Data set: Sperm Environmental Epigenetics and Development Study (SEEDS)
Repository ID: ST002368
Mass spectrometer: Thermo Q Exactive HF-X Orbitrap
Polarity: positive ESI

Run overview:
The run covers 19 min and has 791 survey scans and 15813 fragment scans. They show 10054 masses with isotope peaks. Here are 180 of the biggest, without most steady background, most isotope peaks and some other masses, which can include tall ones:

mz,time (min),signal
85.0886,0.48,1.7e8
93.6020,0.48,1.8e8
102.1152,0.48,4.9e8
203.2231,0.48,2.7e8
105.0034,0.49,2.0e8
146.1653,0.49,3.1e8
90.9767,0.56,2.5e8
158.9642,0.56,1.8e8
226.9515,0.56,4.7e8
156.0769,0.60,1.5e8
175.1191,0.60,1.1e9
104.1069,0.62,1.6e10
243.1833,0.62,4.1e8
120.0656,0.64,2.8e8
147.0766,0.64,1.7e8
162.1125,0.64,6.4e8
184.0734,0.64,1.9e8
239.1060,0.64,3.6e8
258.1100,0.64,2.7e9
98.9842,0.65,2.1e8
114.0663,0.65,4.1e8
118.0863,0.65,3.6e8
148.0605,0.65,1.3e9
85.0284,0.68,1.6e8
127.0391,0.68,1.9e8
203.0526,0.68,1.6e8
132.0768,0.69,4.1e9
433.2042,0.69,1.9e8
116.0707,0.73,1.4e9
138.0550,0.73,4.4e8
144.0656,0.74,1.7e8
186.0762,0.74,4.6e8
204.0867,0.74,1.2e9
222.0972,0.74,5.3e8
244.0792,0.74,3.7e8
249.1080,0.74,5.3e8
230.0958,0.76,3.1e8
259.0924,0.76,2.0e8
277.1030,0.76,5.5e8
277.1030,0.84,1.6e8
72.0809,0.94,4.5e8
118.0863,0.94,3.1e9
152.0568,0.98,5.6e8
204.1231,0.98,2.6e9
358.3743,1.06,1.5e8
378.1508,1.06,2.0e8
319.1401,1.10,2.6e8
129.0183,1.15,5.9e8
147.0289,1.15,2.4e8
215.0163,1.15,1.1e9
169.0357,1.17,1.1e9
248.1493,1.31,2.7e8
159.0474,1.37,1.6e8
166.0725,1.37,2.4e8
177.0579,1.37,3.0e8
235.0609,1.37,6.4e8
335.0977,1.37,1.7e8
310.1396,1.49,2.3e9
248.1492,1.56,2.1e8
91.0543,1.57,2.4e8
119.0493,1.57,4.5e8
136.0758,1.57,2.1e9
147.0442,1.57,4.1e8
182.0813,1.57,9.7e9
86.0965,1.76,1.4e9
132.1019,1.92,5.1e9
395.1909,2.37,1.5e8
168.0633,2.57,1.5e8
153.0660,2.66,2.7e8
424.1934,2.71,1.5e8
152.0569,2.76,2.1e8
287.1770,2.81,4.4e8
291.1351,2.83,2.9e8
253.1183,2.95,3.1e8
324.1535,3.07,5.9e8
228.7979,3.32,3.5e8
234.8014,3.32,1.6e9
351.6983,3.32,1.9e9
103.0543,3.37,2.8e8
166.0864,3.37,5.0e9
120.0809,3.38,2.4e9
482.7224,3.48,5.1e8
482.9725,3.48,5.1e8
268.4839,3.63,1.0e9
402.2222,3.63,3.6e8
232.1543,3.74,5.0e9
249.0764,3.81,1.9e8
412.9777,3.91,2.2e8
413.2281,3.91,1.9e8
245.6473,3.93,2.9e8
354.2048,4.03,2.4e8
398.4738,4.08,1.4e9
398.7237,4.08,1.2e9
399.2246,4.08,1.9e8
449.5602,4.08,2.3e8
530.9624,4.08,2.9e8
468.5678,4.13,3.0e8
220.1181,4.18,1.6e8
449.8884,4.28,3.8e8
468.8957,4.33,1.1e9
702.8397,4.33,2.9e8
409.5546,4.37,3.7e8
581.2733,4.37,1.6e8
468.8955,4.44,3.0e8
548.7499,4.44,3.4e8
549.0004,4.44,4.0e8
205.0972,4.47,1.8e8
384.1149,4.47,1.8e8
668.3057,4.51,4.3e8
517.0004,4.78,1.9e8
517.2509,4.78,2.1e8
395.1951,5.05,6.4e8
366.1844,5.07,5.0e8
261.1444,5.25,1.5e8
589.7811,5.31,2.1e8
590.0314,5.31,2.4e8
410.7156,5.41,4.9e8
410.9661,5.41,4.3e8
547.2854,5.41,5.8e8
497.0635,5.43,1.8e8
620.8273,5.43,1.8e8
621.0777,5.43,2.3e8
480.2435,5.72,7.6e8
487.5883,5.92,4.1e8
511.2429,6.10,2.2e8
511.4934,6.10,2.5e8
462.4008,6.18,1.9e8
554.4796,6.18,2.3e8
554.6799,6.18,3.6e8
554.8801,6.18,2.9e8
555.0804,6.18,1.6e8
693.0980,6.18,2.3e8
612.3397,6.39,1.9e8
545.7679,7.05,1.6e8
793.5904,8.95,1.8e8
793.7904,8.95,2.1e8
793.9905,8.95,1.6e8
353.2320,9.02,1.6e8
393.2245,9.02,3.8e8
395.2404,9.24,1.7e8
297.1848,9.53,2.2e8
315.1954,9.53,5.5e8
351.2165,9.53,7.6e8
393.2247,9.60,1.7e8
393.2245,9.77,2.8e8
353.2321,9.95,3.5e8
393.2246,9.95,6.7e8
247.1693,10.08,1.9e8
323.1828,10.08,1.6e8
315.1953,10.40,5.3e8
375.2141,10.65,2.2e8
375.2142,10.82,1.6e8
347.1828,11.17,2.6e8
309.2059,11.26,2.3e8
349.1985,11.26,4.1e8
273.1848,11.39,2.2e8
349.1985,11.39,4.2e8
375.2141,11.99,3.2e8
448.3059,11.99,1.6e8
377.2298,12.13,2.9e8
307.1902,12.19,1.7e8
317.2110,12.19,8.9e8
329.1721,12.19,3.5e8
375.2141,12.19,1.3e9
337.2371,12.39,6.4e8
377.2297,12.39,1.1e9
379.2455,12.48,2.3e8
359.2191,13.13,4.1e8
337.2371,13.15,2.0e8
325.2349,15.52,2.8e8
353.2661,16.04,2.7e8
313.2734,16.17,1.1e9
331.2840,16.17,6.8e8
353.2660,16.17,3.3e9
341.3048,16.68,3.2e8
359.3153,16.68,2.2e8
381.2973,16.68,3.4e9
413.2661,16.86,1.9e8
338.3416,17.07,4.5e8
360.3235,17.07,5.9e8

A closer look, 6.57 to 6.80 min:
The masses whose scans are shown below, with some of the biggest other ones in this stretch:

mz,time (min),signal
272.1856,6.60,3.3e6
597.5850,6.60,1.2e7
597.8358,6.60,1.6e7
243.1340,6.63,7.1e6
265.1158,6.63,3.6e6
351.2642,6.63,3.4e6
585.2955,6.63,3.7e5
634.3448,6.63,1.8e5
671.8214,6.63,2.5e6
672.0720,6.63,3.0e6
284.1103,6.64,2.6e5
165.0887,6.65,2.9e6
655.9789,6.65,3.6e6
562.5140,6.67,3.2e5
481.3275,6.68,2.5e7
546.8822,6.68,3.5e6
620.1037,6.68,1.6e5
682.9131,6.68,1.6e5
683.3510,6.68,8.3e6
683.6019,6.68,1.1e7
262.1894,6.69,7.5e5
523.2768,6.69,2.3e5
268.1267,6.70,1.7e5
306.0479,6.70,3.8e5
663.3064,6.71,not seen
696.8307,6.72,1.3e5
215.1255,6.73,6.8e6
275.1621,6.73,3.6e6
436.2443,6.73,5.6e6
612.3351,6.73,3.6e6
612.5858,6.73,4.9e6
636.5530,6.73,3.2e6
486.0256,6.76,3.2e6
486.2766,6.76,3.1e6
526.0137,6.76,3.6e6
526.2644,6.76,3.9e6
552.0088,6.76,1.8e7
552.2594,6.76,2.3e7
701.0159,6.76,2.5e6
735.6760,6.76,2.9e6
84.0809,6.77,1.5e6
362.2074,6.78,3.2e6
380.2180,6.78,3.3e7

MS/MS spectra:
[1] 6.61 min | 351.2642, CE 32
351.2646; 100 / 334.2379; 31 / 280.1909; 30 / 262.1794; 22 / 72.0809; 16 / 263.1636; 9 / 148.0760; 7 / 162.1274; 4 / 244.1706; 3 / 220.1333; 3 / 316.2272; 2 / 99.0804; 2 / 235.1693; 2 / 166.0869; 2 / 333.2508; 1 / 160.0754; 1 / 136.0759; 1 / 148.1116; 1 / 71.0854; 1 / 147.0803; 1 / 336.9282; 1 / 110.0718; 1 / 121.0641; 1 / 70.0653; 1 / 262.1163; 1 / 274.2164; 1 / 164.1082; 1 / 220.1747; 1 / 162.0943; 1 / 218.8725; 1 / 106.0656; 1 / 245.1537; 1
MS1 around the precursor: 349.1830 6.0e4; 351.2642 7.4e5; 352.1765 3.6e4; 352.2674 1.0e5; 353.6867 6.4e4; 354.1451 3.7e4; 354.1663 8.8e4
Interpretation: Assigned ions: 334.2379 C20H32NO3+, 280.1909 C16H26NO3+, 263.1636 C16H23O3+, 162.1274 C11H16N+, 148.0760 C9H10NO+, 72.0809 C4H10N+. Composition C20H35N2O3+; not identified further.

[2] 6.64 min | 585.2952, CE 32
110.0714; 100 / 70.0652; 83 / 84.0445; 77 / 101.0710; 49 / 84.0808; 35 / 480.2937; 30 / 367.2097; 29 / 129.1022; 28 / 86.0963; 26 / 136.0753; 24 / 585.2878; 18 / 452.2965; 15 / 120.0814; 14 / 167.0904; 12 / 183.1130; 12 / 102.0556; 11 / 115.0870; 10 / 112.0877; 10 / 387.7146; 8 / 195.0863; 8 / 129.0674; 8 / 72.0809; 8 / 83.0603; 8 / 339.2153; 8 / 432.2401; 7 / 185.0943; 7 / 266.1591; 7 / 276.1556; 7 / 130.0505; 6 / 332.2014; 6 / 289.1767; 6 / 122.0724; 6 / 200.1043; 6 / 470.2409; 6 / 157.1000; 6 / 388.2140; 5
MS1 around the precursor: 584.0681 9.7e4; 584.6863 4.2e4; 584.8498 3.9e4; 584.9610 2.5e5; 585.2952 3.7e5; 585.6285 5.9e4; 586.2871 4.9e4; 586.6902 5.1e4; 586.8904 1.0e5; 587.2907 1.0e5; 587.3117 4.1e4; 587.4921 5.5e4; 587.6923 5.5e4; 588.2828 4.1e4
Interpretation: Small ions: 110.0714 C5H8N3+, 101.0710 C4H9N2O+, 84.0808 C5H10N+, 84.0445 C4H6NO+, 70.0652 C4H8N+. The spectrum may be mixed.

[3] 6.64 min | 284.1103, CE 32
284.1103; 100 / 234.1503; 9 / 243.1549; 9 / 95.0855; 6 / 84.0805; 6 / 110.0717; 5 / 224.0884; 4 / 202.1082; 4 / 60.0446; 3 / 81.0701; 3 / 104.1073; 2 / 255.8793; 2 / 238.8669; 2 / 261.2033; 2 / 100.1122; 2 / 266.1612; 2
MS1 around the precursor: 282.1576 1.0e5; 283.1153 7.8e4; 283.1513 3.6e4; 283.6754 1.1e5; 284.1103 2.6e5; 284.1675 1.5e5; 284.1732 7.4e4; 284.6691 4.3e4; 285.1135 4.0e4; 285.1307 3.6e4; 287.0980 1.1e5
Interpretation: Precursor loses C2H4O2 to 224.0884. Small ions: 110.0717 C5H8N3+, 95.0855 C7H11+, 84.0805 C5H10N+, 81.0701 C6H9+, 60.0446 C2H6NO+. The spectrum may be mixed.

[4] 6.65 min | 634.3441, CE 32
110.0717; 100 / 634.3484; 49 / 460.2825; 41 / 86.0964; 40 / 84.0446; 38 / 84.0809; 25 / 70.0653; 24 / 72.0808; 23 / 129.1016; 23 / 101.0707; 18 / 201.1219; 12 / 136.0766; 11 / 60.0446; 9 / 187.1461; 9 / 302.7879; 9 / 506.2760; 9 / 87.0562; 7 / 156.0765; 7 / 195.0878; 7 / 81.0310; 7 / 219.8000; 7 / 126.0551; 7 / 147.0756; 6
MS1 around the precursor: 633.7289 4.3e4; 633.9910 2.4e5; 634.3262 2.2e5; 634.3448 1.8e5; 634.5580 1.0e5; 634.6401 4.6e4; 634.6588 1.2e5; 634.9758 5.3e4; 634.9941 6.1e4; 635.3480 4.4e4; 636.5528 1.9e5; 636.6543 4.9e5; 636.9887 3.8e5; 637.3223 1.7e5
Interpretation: Small ions: 110.0717 C5H8N3+, 86.0964 C5H12N+, 84.0809 C5H10N+, 84.0446 C4H6NO+, 70.0653 C4H8N+. The spectrum may be mixed.

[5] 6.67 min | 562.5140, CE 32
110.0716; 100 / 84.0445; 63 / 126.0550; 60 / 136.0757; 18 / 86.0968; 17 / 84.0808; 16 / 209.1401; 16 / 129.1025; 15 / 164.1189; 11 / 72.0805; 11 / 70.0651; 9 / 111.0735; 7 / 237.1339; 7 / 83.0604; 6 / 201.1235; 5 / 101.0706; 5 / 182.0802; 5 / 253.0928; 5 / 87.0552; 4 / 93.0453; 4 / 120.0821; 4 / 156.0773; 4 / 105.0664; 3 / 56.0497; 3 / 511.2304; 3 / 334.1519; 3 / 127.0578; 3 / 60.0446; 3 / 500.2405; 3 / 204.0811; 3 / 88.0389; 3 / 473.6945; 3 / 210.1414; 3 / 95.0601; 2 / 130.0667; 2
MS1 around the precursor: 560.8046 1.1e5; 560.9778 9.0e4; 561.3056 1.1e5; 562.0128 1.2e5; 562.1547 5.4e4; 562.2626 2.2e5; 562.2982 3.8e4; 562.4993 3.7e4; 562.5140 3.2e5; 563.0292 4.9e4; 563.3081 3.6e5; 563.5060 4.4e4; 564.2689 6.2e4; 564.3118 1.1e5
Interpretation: Small ions: 136.0757 C8H10NO+, 126.0550 C6H8NO2+, 110.0716 C5H8N3+, 86.0968 C5H12N+, 84.0445 C4H6NO+. The spectrum may be mixed.

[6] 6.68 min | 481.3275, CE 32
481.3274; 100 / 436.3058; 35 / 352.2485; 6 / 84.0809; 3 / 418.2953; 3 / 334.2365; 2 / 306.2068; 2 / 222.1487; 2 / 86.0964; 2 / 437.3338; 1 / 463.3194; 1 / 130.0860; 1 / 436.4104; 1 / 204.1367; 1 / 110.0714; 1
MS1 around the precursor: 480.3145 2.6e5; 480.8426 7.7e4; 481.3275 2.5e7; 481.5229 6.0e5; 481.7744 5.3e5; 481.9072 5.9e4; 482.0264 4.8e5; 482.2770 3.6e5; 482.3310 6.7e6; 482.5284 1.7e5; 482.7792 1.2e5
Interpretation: Best ion formula, uncertain: C26H45N2O6+.

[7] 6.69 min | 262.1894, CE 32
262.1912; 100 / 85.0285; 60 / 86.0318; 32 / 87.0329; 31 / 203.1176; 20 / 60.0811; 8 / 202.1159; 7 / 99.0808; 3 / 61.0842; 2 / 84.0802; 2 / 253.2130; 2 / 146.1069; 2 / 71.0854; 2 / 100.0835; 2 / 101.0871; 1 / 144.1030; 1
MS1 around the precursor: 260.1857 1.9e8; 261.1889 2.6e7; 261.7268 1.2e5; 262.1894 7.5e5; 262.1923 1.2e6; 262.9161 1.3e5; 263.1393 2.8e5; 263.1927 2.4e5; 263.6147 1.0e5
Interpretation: Small ions: 60.0811 C3H10N+.

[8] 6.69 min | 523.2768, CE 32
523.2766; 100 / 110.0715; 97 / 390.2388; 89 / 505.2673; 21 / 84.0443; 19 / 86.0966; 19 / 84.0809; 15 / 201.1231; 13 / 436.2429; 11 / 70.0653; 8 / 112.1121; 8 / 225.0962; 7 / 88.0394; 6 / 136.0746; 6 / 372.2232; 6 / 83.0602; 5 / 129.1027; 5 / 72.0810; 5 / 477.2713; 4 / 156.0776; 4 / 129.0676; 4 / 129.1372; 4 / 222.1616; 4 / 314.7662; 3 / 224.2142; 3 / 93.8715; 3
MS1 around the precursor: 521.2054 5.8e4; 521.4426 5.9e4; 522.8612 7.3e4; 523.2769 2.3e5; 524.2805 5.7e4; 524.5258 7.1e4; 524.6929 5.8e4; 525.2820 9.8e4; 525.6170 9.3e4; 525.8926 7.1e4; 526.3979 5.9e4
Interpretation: Precursor loses H2O to 505.2673. Best ion formula, uncertain: C25H39N4O8+.

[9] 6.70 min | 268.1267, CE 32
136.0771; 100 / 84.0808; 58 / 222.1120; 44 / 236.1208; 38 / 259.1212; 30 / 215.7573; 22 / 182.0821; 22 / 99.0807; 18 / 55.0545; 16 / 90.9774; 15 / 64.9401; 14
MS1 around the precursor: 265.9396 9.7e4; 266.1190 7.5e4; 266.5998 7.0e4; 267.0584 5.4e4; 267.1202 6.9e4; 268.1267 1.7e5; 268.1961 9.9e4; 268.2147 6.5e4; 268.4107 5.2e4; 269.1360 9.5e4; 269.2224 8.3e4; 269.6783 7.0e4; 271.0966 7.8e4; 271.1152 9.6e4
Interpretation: Small ions: 99.0807 C6H11O+, 84.0808 C5H10N+, 55.0545 C4H7+. The spectrum may be mixed.

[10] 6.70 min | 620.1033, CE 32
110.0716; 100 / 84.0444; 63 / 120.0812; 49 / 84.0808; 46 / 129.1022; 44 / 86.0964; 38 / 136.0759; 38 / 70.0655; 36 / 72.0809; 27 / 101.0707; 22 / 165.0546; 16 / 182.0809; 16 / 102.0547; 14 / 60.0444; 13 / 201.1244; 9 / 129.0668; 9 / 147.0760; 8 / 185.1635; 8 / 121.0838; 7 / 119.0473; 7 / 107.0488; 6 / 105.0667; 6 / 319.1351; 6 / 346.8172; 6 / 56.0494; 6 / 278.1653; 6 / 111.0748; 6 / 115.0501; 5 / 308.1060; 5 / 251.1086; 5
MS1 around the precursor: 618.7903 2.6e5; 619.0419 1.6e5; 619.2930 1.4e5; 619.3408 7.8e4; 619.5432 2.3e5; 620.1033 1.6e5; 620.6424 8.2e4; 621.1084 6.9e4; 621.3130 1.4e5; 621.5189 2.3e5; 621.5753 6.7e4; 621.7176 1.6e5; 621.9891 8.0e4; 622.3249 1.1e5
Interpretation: Small ions: 129.1022 C6H13N2O+, 120.0812 C8H10N+, 110.0716 C5H8N3+, 84.0808 C5H10N+, 84.0444 C4H6NO+. The spectrum may be mixed.

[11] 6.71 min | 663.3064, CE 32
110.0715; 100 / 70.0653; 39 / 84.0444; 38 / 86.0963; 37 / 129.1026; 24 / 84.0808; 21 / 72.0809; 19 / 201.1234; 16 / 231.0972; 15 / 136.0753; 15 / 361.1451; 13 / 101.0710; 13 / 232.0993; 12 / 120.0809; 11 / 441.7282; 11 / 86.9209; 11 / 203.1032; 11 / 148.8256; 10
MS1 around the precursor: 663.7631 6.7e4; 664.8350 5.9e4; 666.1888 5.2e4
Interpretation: Small ions: 129.1026 C6H13N2O+, 110.0715 C5H8N3+, 86.0963 C5H12N+, 84.0444 C4H6NO+, 70.0653 C4H8N+.

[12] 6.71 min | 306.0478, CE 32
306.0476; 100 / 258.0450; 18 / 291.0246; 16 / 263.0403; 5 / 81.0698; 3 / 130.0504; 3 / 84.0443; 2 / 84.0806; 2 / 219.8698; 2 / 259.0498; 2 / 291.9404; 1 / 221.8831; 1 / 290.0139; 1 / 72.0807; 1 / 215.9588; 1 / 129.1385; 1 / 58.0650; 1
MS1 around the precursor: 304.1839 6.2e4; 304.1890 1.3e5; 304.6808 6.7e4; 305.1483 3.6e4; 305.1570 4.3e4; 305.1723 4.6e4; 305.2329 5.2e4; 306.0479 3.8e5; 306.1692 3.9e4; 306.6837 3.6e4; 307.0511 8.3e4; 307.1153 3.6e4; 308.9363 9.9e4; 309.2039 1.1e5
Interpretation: Precursor loses CH4S to 258.0450. Small ions: 130.0504 C5H8NO3+, 84.0806 C5H10N+, 84.0443 C4H6NO+, 81.0698 C6H9+, 72.0807 C4H10N+.

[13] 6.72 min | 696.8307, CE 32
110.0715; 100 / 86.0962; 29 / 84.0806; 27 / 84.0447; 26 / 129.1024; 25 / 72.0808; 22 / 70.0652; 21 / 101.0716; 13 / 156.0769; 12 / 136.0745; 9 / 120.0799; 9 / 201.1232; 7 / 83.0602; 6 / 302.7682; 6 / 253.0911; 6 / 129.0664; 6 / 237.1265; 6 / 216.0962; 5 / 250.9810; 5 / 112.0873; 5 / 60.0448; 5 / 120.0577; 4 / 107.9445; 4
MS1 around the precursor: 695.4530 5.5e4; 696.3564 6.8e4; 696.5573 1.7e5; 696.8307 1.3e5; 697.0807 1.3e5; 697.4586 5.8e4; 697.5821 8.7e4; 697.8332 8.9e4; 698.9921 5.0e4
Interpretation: Small ions: 129.1024 C6H13N2O+, 110.0715 C5H8N3+, 86.0962 C5H12N+, 84.0806 C5H10N+, 84.0447 C4H6NO+. The spectrum may be mixed.

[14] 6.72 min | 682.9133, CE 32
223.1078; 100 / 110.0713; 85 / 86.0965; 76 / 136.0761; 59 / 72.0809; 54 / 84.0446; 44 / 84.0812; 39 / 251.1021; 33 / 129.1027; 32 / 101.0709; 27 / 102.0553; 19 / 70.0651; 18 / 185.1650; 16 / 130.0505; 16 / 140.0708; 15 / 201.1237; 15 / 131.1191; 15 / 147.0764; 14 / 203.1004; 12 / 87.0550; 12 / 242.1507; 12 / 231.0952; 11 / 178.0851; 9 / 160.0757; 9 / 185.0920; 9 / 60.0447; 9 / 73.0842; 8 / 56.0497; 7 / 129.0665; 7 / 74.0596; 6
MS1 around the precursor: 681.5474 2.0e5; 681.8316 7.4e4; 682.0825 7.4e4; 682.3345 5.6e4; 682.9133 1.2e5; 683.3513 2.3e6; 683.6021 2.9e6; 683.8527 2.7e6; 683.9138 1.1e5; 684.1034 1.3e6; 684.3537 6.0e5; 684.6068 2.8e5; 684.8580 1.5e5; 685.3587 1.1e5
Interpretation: Small ions: 136.0761 C8H10NO+, 110.0713 C5H8N3+, 86.0965 C5H12N+, 84.0446 C4H6NO+, 72.0809 C4H10N+. The spectrum may be mixed.

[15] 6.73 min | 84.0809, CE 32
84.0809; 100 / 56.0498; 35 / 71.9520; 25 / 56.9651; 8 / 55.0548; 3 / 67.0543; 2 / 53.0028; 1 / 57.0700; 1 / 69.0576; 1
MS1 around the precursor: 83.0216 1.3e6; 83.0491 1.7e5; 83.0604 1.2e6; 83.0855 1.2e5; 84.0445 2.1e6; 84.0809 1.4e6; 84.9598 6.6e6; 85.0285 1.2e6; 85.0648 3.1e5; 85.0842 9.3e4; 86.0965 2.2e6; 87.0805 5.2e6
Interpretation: Composition C5H10N+; not identified further.
Ranked candidates:
9% Prolinol, OCC1CCCN1 as [M+H-H2O]+
9% piperidin-3-ol, OC1CCCNC1 as [M+H-H2O]+
5% Tetrahydropyridine, C1=CNCCC1 as [M+H]+
77% other

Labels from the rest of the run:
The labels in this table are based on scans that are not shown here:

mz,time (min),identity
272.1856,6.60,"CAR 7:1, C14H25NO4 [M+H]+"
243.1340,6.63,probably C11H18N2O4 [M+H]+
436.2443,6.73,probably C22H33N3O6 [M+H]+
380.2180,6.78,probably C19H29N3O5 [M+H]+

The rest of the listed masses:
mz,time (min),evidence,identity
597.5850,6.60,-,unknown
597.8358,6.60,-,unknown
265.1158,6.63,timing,probably [M+Na]+ of the molecule that gives 243.1340 (C11H18N2O4)
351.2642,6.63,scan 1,C20H35N2O3+
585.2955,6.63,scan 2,unknown
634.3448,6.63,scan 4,unknown
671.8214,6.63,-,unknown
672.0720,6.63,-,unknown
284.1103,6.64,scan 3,unknown
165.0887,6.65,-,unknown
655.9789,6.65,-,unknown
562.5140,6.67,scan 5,unknown
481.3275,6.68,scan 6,tentatively C26H45N2O6+
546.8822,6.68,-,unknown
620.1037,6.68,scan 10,unknown
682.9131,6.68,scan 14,unknown
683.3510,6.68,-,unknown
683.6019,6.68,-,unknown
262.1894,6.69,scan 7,unknown
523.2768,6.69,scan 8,tentatively C25H39N4O8+
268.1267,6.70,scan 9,unknown
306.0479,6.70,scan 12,unknown
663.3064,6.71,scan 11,unknown
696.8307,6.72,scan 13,unknown
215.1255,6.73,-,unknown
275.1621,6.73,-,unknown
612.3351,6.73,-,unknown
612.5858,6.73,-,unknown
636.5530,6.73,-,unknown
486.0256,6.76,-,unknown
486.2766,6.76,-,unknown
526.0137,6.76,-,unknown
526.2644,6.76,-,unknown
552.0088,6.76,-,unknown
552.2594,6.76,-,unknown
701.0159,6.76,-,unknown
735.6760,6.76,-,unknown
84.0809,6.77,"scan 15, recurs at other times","C5H10N+ (perhaps background, or a peak's tail)"
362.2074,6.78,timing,probably [M+H-H2O]+ of the molecule that gives 380.2180 (C19H29N3O5)

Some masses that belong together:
- At 6.63 min, 2 masses probably come from one molecule, C11H18N2O4: 243.1340 [M+H]+ and 265.1158 [M+Na]+.
- At 6.78 min, 2 masses probably come from one molecule, C19H29N3O5: 380.2180 [M+H]+ and 362.2074 [M+H-H2O]+.